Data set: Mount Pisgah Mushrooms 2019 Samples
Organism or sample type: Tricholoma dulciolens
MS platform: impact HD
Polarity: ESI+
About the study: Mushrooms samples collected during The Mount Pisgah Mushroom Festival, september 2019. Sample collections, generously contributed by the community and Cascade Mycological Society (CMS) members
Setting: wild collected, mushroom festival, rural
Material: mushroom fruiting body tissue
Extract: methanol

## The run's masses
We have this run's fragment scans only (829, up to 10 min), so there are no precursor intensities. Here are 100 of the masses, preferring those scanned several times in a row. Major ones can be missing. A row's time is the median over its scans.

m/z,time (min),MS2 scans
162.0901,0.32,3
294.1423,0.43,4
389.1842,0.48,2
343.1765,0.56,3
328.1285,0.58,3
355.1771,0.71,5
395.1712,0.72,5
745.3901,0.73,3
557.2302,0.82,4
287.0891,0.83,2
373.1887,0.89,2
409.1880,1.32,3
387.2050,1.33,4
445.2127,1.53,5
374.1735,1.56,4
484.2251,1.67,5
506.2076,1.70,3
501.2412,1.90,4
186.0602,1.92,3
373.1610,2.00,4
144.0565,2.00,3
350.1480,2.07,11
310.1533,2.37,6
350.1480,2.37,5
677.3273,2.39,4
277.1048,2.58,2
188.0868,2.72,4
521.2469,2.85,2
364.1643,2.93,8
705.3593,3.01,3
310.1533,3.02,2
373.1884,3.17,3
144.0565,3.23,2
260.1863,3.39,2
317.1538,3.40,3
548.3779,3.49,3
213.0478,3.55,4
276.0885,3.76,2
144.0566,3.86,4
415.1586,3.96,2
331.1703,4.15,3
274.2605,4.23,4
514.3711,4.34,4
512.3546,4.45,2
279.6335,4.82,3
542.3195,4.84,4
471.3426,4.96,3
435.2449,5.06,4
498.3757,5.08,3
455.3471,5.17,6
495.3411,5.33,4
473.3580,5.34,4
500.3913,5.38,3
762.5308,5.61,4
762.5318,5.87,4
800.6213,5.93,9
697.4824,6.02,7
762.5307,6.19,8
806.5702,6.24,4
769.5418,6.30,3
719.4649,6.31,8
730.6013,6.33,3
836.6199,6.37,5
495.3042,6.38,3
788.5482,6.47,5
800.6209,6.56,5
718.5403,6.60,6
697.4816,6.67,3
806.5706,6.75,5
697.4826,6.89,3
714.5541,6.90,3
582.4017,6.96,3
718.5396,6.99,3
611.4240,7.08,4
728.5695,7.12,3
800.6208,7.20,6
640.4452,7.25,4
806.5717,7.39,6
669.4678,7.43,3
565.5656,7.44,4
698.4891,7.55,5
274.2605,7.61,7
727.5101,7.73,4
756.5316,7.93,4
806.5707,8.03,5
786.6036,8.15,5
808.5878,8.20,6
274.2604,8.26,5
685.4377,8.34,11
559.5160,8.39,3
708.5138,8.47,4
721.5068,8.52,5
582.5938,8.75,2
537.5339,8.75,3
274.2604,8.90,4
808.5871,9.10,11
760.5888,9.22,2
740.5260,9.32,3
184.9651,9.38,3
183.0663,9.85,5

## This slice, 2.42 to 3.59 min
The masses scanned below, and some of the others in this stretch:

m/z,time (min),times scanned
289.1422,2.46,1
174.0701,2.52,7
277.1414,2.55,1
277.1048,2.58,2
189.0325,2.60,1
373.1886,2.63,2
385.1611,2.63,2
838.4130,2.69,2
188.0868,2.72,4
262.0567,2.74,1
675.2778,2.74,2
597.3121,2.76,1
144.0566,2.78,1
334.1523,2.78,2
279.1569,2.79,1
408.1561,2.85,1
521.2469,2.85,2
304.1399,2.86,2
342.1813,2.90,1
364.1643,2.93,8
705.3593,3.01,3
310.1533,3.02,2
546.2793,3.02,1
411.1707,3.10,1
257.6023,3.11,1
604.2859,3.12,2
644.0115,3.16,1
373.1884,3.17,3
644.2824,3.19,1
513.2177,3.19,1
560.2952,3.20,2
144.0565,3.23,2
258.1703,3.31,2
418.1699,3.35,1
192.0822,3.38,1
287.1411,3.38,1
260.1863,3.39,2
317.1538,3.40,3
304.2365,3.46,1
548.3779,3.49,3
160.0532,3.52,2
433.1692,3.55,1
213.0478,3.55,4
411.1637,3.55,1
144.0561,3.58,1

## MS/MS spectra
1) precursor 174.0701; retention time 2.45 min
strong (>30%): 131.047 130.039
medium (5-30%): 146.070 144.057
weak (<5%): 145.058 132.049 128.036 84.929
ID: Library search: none. No confident formula.

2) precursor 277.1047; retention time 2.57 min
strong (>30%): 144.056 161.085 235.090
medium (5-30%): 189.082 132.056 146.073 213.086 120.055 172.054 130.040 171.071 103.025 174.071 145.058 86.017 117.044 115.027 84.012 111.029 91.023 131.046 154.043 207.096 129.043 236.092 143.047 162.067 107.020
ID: Tentative composition C11H13N6O3+. Confidence 0.55.
Peak assignments: 117.044 C7H5N2+; 120.055 C6H6N3+; 130.040 C7H4N3+; 132.056 C7H6N3+; 144.056 C8H6N3+; 162.067 C8H8N3O+; 213.086 C7H11N5O3+•

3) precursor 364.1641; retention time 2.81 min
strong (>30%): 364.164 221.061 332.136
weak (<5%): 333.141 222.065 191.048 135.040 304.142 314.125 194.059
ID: Ion C19H23N3NaO3+, likely [M+Na]+ of C19H23N3O3; structure open.

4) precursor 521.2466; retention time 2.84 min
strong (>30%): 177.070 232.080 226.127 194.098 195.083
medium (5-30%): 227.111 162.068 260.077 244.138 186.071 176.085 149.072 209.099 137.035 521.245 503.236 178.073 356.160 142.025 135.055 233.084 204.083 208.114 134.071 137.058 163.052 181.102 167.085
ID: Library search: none. No confident formula. Losses from the precursor: H2O to 503.236. Small ions: 134.071 C7H8N3+.

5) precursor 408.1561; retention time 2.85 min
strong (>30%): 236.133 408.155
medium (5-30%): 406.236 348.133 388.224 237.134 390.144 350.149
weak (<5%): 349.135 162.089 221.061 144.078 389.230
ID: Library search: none. Ranked ion formulas (unconfirmed): C20H21F3N3O3+ 0.90. If right, neutral C20H20F3N3O3, [M+H]+. Assuming C20H21F3N3O3+: fragments: 390.144 C20H19F3N3O2+, 348.133 C18H17F3N3O+. Losses from the precursor: C2H4O2 to 348.133.

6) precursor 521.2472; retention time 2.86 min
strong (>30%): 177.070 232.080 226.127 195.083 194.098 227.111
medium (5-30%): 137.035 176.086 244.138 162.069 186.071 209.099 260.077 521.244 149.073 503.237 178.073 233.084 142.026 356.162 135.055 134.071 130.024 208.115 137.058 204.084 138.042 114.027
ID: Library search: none. No confident formula. Losses from the precursor: H2O to 503.237. Small ions: 134.071 C7H8N3+.

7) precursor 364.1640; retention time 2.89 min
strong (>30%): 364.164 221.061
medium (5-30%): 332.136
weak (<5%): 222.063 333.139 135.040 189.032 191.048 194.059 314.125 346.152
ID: Ion C19H23N3NaO3+, likely [M+Na]+ of C19H23N3O3; structure open.

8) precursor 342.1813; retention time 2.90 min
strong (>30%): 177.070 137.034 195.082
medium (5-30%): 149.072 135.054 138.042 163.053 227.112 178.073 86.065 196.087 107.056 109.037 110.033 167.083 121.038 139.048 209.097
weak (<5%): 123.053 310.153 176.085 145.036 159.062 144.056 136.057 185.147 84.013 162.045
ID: Comes out with scan 3, and the two masses fit one molecule, C19H23N3O3, as [M+Na]+ there and [M+H]+ here. That would make the ion C19H24N3O3+.
Peak assignments: 137.034 C6H5N2O2+; 138.042 C6H6N2O2+•; 177.070 C14H9+; 310.153 C18H20N3O2+ (CH4O lost)

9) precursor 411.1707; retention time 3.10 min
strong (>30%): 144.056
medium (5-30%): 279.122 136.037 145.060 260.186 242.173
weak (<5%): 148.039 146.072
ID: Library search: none. Ranked ion formulas (unconfirmed): C18H27N4O5S+ 0.18.

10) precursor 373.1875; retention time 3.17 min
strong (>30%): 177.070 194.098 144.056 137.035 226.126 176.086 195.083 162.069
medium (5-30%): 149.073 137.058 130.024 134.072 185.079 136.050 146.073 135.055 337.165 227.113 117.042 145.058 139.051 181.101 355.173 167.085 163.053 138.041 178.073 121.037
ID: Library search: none. No confident formula. Losses from the precursor: 2 H2O to 337.165.

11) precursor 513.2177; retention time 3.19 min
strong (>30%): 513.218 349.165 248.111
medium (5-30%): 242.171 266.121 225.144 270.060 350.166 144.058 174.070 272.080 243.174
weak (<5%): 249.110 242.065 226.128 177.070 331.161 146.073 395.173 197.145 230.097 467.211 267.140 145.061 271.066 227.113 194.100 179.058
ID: Ion C24H27F2N8O3+; neutral C24H26F2N8O3, RDBE 15; structure open.
Peak assignments: 146.073 C5H9FN3O+; 179.058 C4H8FN4O3+; 197.145 C11H18FN2+; 225.144 C14H19F2+; 248.111 C14H14F2N2+•; 266.121 C12H14F2N5+; 270.060 C13H6F2N5+; 272.080 C15H8N6+•; 467.211 C23H25F2N8O+ (CH2O2 lost); 513.218 C24H27F2N8O3+ (precursor)

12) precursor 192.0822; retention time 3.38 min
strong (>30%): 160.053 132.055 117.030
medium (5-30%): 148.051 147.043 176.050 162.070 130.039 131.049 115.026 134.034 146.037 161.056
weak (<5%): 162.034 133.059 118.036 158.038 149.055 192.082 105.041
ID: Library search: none. No confident formula.

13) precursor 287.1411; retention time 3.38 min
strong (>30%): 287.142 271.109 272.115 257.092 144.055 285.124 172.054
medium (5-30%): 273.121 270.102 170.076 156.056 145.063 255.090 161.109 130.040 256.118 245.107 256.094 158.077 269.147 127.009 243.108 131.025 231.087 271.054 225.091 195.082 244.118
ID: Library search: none. No confident formula.

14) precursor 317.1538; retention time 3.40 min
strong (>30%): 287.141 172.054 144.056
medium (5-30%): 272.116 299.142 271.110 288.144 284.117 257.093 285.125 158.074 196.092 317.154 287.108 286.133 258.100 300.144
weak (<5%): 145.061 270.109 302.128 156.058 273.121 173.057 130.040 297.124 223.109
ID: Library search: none. No confident formula. Losses from the precursor: H2O to 299.142, CH2O to 287.141.

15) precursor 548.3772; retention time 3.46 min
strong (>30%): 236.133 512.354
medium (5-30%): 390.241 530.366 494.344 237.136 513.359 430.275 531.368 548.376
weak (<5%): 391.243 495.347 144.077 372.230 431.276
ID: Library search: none. No confident formula. Losses from the precursor: H2O to 530.366, 2 H2O to 512.354, 3 H2O to 494.344.

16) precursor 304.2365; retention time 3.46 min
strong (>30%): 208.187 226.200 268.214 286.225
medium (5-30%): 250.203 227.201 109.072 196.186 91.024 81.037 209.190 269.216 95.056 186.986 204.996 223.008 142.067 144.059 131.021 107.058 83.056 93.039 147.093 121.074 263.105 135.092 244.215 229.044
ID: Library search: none. No confident formula. Losses from the precursor: H2O to 286.225, 2 H2O to 268.214.

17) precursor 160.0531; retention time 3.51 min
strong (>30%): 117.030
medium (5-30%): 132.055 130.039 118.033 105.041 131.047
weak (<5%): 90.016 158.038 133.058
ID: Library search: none. No confident formula.

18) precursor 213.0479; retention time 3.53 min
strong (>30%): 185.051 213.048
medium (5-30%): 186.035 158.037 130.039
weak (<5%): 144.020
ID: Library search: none. No confident formula. Losses from the precursor: HCN to 186.035.

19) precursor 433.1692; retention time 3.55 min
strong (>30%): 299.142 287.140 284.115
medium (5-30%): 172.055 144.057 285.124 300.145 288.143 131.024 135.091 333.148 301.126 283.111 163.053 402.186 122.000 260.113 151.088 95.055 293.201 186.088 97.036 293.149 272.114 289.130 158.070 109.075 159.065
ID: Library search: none. No confident formula. Small ions: 135.091 C8H11N2+.

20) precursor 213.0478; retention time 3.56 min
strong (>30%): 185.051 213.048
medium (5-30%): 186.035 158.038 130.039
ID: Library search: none. No confident formula. Losses from the precursor: HCN to 186.035.

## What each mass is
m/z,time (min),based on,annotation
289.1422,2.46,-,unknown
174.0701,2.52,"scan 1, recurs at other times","unknown (perhaps background, or a peak's tail)"
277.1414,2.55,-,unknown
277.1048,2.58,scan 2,tentatively C11H13N6O3+
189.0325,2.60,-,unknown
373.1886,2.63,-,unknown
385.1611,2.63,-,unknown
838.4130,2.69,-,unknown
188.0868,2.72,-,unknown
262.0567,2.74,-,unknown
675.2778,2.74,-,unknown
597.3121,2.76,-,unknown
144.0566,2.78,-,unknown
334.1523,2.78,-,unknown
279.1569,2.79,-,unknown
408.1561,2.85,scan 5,unknown
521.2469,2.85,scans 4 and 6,unknown
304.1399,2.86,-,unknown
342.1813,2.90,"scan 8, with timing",probably [M+H]+ of the molecule that gives 364.1643 (C19H23N3O3)
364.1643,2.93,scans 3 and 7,probably C19H23N3O3 [M+Na]+
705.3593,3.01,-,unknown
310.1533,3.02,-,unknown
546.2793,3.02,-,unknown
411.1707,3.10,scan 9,unknown
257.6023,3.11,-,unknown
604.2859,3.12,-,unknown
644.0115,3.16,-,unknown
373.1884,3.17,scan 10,unknown
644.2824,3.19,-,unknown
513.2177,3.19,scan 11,C24H27F2N8O3+
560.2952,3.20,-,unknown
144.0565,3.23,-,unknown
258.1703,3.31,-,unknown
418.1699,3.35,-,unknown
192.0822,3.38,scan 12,unknown
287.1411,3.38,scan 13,unknown
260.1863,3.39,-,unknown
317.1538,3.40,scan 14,unknown
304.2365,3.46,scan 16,unknown
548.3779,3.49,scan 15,unknown
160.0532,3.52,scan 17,unknown
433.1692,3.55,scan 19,unknown
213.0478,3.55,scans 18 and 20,unknown
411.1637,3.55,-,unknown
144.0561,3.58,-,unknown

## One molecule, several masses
- At 2.93 min, 2 masses probably come from one molecule, C19H23N3O3: 364.1643 [M+Na]+ and 342.1813 [M+H]+.